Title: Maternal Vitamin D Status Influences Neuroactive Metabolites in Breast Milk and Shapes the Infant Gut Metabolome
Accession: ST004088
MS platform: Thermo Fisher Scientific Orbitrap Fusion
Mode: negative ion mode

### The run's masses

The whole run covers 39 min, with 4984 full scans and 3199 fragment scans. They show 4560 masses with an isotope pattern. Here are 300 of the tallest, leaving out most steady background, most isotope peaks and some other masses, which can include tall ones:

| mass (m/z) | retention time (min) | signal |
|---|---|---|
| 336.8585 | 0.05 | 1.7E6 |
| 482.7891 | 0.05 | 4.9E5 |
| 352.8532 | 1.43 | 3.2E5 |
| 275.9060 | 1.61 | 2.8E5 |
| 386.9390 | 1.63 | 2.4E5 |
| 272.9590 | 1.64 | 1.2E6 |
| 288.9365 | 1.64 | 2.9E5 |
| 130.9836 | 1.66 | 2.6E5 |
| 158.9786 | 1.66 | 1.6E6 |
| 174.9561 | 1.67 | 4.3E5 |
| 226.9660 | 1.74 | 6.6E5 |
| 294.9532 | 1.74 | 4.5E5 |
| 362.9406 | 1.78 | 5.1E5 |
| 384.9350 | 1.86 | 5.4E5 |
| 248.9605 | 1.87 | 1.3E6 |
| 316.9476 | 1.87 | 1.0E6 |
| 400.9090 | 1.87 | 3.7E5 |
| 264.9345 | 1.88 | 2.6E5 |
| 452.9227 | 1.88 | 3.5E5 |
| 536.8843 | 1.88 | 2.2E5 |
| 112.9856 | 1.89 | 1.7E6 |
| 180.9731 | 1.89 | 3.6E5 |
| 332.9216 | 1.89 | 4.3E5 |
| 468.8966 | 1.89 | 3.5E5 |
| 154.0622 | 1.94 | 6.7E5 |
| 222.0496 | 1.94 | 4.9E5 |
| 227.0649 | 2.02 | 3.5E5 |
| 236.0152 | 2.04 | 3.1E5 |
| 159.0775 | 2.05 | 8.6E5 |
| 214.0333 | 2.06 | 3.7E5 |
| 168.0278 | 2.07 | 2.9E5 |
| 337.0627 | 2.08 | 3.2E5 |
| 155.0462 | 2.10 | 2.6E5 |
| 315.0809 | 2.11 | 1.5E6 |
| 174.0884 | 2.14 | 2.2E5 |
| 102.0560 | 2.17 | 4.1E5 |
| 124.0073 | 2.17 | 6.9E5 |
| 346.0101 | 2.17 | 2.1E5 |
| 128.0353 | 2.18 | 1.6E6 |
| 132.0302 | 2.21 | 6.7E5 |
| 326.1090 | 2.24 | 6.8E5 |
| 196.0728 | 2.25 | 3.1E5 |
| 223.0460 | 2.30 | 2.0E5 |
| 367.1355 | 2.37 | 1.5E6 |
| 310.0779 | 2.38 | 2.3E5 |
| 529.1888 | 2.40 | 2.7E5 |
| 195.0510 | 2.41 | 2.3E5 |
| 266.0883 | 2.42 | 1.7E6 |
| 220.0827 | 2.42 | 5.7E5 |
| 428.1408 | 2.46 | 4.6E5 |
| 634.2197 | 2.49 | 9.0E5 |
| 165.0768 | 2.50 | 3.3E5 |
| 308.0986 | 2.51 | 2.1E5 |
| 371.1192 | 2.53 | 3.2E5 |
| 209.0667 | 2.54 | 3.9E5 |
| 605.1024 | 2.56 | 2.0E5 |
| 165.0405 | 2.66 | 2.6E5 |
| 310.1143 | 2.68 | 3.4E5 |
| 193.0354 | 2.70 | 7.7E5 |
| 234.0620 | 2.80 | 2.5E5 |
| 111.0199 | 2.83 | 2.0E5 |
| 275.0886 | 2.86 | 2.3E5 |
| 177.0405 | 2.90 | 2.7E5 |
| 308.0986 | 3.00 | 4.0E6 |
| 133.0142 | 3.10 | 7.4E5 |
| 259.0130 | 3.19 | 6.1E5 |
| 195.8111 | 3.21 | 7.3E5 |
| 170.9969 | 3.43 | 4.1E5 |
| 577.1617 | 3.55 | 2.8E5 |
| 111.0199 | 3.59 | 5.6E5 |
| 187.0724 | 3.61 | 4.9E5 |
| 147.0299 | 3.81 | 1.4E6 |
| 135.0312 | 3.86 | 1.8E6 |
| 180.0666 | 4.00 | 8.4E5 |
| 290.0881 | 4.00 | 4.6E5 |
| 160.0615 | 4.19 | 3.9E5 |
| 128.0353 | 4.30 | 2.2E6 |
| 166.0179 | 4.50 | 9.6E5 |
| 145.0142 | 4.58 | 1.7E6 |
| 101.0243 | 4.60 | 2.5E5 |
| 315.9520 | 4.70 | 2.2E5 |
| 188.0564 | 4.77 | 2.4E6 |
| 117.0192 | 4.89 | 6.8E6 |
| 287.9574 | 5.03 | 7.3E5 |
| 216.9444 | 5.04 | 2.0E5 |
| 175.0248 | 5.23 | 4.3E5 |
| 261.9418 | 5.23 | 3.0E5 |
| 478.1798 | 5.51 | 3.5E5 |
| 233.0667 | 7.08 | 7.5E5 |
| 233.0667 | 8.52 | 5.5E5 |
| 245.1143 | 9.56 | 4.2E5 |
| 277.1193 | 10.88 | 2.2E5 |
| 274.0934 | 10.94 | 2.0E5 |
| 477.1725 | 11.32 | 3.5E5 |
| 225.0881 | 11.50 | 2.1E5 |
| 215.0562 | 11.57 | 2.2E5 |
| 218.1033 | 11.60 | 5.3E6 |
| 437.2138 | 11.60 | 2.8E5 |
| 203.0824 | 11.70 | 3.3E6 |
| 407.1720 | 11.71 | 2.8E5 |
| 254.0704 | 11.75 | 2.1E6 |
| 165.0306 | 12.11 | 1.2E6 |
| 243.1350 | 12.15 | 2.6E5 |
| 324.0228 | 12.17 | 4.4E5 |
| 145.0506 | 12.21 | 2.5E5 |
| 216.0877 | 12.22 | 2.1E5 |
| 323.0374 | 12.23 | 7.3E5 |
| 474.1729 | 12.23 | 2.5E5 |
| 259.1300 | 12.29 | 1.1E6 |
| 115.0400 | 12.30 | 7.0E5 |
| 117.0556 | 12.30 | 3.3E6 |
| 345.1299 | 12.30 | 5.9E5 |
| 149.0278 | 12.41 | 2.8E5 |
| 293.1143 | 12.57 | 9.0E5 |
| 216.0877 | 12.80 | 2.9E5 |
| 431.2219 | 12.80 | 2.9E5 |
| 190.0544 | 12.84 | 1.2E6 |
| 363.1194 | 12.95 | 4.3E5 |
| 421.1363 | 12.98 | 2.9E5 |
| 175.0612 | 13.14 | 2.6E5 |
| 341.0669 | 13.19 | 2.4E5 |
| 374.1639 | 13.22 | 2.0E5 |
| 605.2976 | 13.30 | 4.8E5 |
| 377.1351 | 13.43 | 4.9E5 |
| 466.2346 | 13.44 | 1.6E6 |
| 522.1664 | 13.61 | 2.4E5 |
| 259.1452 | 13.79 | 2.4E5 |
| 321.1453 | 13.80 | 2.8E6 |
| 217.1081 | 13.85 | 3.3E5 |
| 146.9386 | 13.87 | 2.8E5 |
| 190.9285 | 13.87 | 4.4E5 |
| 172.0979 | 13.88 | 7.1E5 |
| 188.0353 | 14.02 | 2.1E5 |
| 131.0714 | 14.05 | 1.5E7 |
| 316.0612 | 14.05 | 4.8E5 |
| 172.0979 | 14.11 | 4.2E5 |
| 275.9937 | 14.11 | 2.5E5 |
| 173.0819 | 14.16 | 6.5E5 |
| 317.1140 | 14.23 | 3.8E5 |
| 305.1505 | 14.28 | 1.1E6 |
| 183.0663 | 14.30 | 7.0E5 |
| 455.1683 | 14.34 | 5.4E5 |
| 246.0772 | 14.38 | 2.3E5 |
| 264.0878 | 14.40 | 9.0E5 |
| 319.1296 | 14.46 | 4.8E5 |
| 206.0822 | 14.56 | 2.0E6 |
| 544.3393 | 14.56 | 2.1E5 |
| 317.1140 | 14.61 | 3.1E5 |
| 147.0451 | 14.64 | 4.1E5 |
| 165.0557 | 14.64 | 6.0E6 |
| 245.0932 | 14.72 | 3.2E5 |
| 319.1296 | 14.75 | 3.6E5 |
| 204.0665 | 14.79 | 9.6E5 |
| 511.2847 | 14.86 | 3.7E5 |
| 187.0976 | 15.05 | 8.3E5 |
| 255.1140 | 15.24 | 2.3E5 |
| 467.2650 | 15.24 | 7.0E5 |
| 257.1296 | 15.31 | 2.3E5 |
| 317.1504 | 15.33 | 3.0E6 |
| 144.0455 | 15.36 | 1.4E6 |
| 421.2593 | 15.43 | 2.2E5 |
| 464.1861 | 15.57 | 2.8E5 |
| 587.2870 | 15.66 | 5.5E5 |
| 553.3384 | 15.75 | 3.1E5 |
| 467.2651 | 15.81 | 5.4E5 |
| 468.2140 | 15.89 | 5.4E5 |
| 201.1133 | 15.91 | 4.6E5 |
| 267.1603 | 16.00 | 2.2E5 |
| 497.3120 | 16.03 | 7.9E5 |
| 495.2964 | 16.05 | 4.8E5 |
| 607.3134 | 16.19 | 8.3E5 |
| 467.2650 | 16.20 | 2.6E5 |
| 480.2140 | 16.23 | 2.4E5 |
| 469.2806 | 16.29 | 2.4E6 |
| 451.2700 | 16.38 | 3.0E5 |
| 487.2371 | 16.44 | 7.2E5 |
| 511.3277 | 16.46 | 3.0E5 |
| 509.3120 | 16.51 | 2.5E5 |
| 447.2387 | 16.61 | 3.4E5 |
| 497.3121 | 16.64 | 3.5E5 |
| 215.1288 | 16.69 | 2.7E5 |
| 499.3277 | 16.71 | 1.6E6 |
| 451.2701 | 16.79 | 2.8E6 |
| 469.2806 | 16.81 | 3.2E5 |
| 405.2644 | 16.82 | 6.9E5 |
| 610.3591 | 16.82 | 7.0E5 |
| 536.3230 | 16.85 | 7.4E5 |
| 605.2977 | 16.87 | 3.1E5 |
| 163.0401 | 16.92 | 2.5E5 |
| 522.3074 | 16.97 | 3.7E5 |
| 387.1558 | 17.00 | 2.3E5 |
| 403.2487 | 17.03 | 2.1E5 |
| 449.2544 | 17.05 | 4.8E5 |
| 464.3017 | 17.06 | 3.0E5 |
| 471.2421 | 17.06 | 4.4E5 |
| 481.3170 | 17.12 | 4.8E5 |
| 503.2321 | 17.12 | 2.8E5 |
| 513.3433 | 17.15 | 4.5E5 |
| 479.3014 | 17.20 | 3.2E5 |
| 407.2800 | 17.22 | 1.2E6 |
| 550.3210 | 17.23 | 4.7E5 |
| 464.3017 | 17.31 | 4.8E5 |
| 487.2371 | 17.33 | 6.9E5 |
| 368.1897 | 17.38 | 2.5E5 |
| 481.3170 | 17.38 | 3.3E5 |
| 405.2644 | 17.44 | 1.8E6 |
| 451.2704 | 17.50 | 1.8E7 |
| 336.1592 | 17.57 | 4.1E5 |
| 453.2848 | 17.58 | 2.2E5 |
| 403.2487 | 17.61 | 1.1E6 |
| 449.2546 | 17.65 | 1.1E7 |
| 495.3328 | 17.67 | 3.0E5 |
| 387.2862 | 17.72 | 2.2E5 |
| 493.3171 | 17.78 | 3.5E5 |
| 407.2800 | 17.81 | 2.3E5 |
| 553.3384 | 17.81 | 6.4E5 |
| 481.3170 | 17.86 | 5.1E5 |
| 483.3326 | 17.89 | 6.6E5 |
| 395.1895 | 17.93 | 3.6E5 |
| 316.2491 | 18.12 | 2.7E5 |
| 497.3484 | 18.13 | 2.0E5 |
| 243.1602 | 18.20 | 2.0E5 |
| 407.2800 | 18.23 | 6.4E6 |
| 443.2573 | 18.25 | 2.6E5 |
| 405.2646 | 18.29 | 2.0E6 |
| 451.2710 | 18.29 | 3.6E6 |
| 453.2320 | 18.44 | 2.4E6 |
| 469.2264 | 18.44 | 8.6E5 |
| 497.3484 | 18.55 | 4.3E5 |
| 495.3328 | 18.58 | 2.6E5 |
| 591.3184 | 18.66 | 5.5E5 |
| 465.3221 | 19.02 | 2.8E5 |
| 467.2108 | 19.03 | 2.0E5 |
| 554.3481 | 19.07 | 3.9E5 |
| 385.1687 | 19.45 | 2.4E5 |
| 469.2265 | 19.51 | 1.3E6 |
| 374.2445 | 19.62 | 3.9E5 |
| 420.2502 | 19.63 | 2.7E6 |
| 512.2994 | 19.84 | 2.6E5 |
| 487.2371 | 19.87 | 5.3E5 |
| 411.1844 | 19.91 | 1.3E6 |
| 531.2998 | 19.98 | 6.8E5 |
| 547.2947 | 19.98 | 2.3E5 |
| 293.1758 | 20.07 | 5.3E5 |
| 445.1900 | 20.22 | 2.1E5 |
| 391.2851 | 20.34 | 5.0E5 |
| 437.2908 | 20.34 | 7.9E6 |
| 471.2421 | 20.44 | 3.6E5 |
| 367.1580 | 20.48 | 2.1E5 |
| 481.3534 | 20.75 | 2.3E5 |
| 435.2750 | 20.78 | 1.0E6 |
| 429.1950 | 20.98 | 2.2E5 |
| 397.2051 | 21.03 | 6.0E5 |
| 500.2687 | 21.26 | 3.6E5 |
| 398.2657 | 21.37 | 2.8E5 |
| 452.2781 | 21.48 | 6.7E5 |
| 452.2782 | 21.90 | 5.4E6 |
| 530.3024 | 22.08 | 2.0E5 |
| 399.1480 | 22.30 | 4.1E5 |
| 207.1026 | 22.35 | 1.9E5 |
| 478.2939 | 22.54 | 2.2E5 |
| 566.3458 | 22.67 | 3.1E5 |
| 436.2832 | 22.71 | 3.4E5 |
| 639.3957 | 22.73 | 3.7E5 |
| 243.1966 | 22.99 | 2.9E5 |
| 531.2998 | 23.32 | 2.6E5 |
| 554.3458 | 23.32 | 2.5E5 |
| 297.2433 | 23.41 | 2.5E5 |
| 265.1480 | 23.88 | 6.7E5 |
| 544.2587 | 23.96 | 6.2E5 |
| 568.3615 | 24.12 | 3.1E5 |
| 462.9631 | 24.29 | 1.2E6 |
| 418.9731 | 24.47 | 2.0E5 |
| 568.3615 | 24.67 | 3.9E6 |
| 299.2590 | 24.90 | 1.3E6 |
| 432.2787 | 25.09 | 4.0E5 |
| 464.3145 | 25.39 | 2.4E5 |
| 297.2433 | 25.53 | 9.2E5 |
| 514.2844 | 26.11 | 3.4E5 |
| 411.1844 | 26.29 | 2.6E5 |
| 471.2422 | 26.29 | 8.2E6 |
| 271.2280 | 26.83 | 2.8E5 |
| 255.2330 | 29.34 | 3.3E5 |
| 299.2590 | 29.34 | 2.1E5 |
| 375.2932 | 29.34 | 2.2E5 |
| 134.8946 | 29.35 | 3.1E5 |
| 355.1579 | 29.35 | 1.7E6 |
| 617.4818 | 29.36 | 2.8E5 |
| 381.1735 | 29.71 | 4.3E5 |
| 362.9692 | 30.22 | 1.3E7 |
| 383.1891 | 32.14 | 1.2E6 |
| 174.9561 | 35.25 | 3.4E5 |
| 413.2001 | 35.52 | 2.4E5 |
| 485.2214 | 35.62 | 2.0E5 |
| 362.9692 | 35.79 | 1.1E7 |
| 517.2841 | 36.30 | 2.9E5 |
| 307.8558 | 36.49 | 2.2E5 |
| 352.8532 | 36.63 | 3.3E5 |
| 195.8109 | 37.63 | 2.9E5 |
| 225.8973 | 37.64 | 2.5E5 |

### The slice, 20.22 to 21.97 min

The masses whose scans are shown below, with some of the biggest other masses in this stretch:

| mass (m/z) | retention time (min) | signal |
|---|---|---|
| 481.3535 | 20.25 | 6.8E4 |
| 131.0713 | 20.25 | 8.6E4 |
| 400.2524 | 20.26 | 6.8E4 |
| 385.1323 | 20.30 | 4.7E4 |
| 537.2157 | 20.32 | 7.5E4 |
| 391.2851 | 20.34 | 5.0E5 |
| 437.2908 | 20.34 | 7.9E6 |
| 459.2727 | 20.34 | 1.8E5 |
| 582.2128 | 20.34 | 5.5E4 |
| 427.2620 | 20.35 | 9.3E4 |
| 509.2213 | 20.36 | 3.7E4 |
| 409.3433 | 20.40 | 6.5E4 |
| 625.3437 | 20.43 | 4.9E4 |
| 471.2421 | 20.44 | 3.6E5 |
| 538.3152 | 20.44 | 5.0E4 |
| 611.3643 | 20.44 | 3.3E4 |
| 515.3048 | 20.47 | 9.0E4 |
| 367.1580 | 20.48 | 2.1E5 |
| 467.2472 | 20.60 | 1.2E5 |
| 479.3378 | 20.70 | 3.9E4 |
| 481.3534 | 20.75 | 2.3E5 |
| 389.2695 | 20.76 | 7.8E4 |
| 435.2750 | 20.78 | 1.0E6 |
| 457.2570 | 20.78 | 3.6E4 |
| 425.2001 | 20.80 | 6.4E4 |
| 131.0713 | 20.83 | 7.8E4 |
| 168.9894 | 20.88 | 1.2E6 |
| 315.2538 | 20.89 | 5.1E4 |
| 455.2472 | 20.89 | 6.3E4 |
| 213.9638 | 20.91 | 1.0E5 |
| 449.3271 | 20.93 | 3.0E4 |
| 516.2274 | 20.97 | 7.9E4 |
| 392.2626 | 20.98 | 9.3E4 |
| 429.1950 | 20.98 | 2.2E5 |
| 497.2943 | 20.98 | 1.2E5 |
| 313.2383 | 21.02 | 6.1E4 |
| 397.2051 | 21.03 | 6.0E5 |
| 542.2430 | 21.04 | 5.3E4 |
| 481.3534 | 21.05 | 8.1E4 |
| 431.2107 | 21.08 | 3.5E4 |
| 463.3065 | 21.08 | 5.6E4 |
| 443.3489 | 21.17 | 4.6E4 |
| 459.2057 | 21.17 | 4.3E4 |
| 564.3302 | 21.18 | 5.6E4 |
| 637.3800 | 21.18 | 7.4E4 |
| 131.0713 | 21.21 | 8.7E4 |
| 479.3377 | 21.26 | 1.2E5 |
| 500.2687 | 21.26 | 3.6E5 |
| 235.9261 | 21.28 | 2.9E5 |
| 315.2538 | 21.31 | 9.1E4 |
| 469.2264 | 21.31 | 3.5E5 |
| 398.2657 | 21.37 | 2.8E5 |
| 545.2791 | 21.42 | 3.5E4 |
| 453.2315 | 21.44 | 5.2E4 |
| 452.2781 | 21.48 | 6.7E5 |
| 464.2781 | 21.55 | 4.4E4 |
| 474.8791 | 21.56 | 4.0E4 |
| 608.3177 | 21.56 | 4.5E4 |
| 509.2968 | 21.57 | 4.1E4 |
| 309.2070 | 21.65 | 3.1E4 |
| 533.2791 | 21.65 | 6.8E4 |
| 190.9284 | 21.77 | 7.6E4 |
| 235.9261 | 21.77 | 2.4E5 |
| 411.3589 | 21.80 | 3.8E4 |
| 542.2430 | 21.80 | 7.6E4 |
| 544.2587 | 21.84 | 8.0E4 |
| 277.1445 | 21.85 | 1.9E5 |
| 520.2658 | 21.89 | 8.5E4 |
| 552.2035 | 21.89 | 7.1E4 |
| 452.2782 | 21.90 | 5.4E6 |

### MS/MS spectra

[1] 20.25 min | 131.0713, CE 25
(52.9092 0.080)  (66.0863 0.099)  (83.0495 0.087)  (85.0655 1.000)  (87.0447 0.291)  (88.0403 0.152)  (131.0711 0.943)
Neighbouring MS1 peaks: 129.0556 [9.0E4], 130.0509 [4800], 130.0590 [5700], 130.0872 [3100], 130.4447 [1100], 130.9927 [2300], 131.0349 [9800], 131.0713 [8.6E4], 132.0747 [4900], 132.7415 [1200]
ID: Ion formula C6H11O3-; adduct and structure open.
Peaks:
- 83.0495 = C5H7O- loss of CH4O2
- 85.0655 = C5H9O- loss of CH2O2
- 87.0447 = C4H7O2- loss of C2H4O
- 131.0711 = C6H11O3- precursor

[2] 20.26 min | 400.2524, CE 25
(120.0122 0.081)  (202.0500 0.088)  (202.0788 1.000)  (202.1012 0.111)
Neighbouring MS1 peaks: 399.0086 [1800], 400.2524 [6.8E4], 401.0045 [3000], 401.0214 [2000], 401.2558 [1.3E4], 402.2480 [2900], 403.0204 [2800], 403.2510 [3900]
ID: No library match. Candidate ion formulas, none certain: C21H38NO4S- 0.79. If right, neutral C21H39NO4S, [M-H]-.

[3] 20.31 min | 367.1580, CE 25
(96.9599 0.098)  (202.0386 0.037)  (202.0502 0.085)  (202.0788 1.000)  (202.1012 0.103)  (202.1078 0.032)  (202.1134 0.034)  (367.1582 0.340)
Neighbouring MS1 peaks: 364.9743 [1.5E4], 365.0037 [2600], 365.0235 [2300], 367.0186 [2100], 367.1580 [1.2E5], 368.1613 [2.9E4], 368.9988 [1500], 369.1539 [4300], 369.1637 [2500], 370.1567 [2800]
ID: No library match. Candidate ion formulas, none certain: C19H27O5S- 0.18.

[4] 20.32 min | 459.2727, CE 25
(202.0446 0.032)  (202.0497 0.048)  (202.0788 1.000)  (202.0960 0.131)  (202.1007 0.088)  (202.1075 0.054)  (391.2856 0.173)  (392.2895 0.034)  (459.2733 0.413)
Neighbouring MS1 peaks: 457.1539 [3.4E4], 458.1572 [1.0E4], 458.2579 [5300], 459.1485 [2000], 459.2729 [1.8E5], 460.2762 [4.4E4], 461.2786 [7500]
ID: Ion formula C25H40NaO6-; adduct and structure open. This ion alone may not settle the call.
Peaks:
- 391.2856 = C24H39O4- loss of CHNaO2
- 459.2733 = C25H40NaO6- precursor

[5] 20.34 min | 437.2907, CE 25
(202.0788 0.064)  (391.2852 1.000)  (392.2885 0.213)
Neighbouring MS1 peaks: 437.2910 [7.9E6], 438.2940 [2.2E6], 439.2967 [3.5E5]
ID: Ion formula C25H41O6-; adduct and structure open. Likely class: Steroids and steroid derivatives.
Peaks:
- 391.2852 = C24H39O4- loss of CH2O2

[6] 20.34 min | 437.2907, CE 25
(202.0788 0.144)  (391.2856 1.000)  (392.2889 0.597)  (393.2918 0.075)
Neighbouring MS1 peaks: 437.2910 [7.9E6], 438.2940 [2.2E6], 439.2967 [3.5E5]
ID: Ion formula C25H41O6-; adduct and structure open. Likely class: Steroids and steroid derivatives.
Peaks:
- 391.2856 = C24H39O4- loss of CH2O2

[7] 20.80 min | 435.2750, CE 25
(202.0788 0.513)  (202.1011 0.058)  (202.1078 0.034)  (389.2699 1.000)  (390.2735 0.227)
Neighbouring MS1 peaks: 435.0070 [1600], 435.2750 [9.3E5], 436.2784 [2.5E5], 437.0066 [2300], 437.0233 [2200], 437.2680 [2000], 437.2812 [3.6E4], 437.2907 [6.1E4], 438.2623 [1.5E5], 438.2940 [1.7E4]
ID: Ion formula C25H39O6-; adduct and structure open. Likely class: Steroids and steroid derivatives.
Peaks:
- 389.2699 = C24H37O4- loss of CH2O2

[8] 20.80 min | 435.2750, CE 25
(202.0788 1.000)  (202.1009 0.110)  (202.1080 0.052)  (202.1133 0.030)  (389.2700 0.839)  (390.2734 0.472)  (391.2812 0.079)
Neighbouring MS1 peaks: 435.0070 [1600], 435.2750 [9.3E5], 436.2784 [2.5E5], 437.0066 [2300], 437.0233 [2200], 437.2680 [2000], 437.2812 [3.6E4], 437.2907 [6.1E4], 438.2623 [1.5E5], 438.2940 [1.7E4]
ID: Ion formula C25H39O6-; adduct and structure open. Likely class: Steroids and steroid derivatives.
Peaks:
- 389.2700 = C24H37O4- loss of CH2O2

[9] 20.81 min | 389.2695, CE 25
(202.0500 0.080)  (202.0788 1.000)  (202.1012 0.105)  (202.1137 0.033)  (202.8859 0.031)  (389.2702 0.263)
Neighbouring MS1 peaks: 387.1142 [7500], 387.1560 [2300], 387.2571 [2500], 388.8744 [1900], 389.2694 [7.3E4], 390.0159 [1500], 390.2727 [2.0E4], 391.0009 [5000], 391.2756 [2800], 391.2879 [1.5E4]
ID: Elutes with scan 7, and the two masses fit one molecule, C24H38O4, as [M+HCOO]- there and [M-H]- here. That would make the ion C24H37O4-.

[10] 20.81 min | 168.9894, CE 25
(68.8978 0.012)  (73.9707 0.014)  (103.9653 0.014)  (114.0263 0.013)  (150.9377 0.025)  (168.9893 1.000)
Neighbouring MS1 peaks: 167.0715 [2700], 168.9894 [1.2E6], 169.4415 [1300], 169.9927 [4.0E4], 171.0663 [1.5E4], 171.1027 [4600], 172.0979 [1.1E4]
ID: Likely inorganic or metal-containing ion.

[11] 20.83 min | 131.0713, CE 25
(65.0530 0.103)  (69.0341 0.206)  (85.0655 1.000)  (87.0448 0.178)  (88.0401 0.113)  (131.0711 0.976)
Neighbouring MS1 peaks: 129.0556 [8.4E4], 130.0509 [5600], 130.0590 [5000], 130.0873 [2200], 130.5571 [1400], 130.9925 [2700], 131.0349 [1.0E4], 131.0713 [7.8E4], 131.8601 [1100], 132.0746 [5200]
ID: Ion formula C6H11O3-; adduct and structure open.
Peaks:
- 69.0341 = C4H5O- loss of C2H6O2
- 85.0655 = C5H9O- loss of CH2O2
- 87.0448 = C4H7O2- loss of C2H4O
- 131.0711 = C6H11O3- precursor

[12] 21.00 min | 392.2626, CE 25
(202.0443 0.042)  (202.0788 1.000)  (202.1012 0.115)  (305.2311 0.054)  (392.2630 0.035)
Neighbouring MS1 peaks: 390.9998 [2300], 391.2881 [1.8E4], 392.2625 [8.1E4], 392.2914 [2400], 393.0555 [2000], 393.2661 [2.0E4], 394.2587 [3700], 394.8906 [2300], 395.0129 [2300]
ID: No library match. Candidate ion formulas, none certain: C23H38NO2S- 0.40.

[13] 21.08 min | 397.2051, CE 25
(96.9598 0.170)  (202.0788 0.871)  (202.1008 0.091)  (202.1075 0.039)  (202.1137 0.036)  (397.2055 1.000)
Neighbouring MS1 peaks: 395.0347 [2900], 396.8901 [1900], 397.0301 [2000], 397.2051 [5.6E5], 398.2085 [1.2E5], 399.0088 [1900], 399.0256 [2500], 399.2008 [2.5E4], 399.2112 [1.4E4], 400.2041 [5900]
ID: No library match. Candidate ion formulas, none certain: C21H33O5S- 0.36.

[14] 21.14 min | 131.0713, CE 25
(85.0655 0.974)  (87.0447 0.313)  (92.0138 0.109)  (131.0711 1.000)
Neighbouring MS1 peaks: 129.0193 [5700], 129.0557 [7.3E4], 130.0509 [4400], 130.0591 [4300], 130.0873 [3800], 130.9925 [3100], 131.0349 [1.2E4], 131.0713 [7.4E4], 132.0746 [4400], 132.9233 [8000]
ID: Ion formula C6H11O3-; adduct and structure open.
Peaks:
- 85.0655 = C5H9O- loss of CH2O2
- 87.0447 = C4H7O2- loss of C2H4O
- 131.0711 = C6H11O3- precursor

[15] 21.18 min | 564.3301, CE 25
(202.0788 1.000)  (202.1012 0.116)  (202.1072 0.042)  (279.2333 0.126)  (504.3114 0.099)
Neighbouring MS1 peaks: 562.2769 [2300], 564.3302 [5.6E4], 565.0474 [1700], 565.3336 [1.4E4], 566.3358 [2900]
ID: Lipid: LPC 18:2 (C26H50NO7P, [M+HCOO]-).
Peaks:
- 279.2333 = C18H31O2-

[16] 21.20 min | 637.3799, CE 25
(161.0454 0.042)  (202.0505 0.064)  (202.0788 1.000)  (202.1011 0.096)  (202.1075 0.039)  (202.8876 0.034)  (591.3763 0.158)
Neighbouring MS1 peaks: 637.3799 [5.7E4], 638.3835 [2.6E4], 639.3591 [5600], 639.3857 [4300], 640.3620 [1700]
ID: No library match. Candidate ion formulas, none certain: C32H53N4O9- 0.08.

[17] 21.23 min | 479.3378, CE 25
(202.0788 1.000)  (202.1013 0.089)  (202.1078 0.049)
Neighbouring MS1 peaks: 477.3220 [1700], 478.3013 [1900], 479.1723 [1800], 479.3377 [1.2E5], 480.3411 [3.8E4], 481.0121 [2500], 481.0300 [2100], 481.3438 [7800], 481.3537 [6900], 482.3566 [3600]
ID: Tentative composition C28H47O6-.

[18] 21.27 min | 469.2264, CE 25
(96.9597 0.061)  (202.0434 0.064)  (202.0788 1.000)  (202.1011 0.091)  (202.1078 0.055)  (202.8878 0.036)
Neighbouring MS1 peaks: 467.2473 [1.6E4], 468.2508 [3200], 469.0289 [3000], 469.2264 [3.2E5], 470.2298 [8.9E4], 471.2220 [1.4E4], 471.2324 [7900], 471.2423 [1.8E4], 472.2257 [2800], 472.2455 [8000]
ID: Reads as magnesium adduct ion (MgC18H36N3O8Na-).

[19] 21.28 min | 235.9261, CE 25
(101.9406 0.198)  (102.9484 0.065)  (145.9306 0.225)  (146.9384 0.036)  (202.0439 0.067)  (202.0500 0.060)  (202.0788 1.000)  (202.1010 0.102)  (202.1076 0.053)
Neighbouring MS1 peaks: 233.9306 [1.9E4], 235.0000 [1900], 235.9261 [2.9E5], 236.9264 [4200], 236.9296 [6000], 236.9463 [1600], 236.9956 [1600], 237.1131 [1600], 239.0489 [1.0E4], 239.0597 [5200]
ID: Likely inorganic or metal-containing ion.

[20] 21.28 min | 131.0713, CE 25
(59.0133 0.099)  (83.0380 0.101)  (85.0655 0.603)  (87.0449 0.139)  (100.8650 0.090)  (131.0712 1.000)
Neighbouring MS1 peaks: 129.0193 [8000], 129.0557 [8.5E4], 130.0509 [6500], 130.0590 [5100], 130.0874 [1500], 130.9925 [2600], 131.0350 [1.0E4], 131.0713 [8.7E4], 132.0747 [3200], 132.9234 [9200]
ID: Ion formula C6H11O3-; adduct and structure open.
Peaks:
- 59.0133 = C2H3O2- loss of C4H8O
- 85.0655 = C5H9O- loss of CH2O2
- 87.0449 = C4H7O2- loss of C2H4O
- 131.0712 = C6H11O3- precursor

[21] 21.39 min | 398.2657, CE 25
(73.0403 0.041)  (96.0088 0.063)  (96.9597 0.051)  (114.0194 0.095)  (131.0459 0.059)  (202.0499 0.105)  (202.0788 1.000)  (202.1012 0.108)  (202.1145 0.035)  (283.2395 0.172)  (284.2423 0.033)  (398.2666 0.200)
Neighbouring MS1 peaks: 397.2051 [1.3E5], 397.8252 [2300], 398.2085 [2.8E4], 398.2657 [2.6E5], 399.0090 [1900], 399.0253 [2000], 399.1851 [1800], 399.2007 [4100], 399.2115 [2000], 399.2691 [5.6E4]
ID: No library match. Formula: undetermined.

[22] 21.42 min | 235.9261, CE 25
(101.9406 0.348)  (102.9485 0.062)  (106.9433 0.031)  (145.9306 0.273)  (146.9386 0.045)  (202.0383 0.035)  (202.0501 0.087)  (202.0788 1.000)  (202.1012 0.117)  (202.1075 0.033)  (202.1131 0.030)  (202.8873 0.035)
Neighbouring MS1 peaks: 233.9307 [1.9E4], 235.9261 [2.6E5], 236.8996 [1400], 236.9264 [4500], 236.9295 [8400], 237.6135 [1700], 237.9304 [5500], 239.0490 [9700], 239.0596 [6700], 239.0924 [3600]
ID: Likely inorganic or metal-containing ion.

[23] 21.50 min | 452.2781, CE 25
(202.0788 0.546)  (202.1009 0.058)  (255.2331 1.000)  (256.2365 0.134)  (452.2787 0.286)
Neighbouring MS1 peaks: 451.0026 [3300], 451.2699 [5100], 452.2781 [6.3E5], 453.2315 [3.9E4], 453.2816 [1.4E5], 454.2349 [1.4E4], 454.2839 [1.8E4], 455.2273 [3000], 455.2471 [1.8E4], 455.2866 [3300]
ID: Lipid: LPE 16:0 (C21H44NO7P, [M-H]-). Branching and the place of the chain on the backbone are not determined.
Peaks:
- 255.2331 = C16H31O2-
- 452.2787 = C21H43NO7P- precursor

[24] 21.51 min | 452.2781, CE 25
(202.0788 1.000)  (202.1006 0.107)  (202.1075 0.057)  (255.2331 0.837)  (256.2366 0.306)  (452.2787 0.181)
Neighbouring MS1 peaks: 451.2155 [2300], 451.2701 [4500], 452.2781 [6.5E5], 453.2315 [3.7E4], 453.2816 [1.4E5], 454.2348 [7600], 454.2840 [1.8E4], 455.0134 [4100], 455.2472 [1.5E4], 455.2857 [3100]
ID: [M-H]- of LPE 16:0, C21H44NO7P (rule-based lipid annotation). The spectrum gives chain length, not branching or attachment site.
Peaks:
- 255.2331 = C16H31O2-
- 452.2787 = C21H43NO7P- precursor

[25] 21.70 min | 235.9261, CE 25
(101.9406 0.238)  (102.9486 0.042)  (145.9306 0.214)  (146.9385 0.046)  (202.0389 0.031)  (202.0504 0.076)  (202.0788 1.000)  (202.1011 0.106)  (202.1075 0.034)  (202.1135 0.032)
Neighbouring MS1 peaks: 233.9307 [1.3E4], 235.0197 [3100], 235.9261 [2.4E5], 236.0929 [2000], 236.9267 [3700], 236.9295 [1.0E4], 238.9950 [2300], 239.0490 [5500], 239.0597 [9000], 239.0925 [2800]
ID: Likely inorganic or metal-containing ion.

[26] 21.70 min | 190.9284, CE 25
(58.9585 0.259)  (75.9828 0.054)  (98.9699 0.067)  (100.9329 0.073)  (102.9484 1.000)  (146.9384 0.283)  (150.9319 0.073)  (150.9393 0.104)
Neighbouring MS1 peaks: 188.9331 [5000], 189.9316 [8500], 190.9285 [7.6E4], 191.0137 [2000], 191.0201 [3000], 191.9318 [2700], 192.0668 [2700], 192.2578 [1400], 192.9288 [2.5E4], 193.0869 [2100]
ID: Likely inorganic or metal-containing ion.

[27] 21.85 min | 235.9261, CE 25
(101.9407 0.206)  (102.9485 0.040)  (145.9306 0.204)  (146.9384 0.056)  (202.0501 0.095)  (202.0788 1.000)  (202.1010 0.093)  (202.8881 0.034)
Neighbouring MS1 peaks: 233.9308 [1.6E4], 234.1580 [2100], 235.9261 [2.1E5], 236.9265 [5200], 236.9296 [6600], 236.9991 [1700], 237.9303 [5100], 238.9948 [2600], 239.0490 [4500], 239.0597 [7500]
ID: Likely inorganic or metal-containing ion.

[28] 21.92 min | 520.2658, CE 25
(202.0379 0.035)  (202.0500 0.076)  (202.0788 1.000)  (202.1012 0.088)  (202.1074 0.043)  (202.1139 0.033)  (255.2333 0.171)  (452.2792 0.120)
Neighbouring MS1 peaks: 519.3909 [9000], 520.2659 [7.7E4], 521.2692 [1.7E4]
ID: Tentatively the lipid LPE 16:0 (C21H44NO7P, [M-H+HCOONa]-). This ion alone may not settle the call.
Peaks:
- 202.0500 = C11H8NO3-
- 255.2333 = C16H31O2-

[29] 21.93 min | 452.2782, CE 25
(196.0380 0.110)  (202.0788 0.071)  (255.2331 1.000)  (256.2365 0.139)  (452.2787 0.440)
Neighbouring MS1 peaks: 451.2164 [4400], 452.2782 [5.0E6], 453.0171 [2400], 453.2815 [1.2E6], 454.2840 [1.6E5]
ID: Comes out with scan 28, and the two masses fit one molecule, C21H44NO7P, as [M-H+HCOONa]- there and [M-H]- here. [M-H]- of LPE 16:0, C21H44NO7P (rule-based lipid annotation).
Peaks:
- 196.0380 = C5H11NO5P-
- 255.2331 = C16H31O2-
- 452.2787 = C21H43NO7P- precursor

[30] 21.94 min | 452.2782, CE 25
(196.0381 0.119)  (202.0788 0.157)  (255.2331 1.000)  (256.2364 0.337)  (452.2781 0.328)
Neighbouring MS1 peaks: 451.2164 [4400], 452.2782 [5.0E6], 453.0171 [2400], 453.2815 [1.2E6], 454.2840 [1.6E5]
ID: Comes out with scan 28, and together they fit one molecule, C21H44NO7P, as [M-H+HCOONa]- there and [M-H]- here. [M-H]- of LPE 16:0, C21H44NO7P (rule-based lipid annotation). The spectrum gives chain length, not branching or attachment site.
Peaks:
- 196.0381 = C5H11NO5P-
- 255.2331 = C16H31O2-
- 452.2781 = C21H43NO7P- precursor

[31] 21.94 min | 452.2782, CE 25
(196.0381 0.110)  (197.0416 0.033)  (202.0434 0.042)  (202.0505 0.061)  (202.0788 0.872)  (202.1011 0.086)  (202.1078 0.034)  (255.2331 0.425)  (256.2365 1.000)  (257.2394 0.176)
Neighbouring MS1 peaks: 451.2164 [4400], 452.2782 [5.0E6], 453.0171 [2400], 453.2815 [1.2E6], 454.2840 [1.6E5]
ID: Comes out with scan 28, and together they fit one molecule, C21H44NO7P, as [M-H+HCOONa]- there and [M-H]- here. Lipid: LPE 16:0 (C21H44NO7P, [M-H]-). Branching and the place of the chain on the backbone are not determined.
Peaks:
- 196.0381 = C5H11NO5P-
- 255.2331 = C16H31O2-

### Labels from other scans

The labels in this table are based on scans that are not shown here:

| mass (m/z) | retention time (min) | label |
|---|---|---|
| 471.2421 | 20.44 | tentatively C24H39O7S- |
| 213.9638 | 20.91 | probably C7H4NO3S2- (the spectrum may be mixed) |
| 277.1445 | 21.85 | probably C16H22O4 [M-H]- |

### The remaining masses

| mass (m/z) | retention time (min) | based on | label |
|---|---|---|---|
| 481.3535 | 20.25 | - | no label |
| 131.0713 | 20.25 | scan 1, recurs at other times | C6H11O3- (perhaps background, or a peak's tail) |
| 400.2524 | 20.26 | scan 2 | no label |
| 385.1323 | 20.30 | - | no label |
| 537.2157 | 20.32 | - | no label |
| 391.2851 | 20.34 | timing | probably [M-H]- of the molecule that gives 437.2908 (C24H40O4) |
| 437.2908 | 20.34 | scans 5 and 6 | C25H41O6-, which with 391.2851, 427.2620 and 459.2727 fits [M+HCOO]- of C24H40O4 |
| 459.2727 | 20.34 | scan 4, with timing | probably [M-H+HCOONa]- of the molecule that gives 437.2908 (C24H40O4) |
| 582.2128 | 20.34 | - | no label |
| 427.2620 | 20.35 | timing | probably [M+Cl]- of the molecule that gives 437.2908 (C24H40O4) |
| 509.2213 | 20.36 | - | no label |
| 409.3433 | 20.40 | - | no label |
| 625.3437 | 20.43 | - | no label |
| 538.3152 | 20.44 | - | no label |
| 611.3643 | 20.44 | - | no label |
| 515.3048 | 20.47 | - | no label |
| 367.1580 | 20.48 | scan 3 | no label |
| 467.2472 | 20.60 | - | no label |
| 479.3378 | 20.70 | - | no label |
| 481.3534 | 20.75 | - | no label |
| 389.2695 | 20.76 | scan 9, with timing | probably [M-H]- of the molecule that gives 435.2750 (C24H38O4) |
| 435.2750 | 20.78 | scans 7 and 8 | C25H39O6-, which with 389.2695 and 457.2570 fits [M+HCOO]- of C24H38O4 |
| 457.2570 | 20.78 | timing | probably [M-H+HCOONa]- of the molecule that gives 435.2750 (C24H38O4) |
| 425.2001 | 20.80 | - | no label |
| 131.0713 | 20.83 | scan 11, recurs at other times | C6H11O3- (perhaps background, or a peak's tail) |
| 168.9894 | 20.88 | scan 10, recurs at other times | probably an inorganic or metal-containing ion (perhaps background, or a peak's tail) |
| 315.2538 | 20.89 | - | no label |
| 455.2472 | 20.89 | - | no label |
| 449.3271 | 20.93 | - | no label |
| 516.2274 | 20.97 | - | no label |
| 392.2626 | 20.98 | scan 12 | no label |
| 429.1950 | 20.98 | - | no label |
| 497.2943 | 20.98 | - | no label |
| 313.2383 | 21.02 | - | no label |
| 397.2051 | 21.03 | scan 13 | no label |
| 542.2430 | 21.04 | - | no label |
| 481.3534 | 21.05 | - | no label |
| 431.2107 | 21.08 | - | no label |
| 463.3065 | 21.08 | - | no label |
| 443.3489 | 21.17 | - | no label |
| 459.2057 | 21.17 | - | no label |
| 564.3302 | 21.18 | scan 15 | LPC 18:2, C26H50NO7P [M+HCOO]- |
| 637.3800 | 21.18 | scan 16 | no label |
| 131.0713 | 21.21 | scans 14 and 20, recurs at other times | C6H11O3- (perhaps background, or a peak's tail) |
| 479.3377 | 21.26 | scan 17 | tentatively C28H47O6- |
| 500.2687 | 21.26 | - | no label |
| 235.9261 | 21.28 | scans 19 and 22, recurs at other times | probably an inorganic or metal-containing ion (perhaps background, or a peak's tail) |
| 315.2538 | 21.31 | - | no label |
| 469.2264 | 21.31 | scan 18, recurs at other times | probably a magnesium adduct ion (perhaps background, or a peak's tail) |
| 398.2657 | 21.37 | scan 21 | no label |
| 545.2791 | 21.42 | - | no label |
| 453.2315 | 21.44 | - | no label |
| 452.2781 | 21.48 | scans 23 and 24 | LPE 16:0, C21H44NO7P [M-H]- |
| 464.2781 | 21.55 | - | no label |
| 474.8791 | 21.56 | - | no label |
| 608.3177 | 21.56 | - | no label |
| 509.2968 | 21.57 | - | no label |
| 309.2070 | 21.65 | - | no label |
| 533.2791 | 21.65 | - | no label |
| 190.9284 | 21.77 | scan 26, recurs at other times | probably an inorganic or metal-containing ion (perhaps background, or a peak's tail) |
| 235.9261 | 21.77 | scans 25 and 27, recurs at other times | probably an inorganic or metal-containing ion (perhaps background, or a peak's tail) |
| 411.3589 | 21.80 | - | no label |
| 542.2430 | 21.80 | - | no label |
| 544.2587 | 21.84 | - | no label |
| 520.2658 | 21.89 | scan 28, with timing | probably [M-H+HCOONa]- of the molecule that gives 452.2782 (LPE 16:0) |
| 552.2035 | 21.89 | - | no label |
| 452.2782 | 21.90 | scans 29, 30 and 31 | LPE 16:0, C21H44NO7P [M-H]- |

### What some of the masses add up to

- At 20.34 min, 4 masses probably come from one molecule, C24H40O4: 437.2908 [M+HCOO]-, 391.2851 [M-H]-, 427.2620 [M+Cl]- and 459.2727 [M-H+HCOONa]-.
- At 20.78 min, 3 masses probably come from one molecule, C24H38O4: 435.2750 [M+HCOO]-, 389.2695 [M-H]- and 457.2570 [M-H+HCOONa]-.
- At 21.90 min, 2 masses probably come from one molecule, LPE 16:0 (C21H44NO7P): 452.2782 [M-H]- and 520.2658 [M-H+HCOONa]-.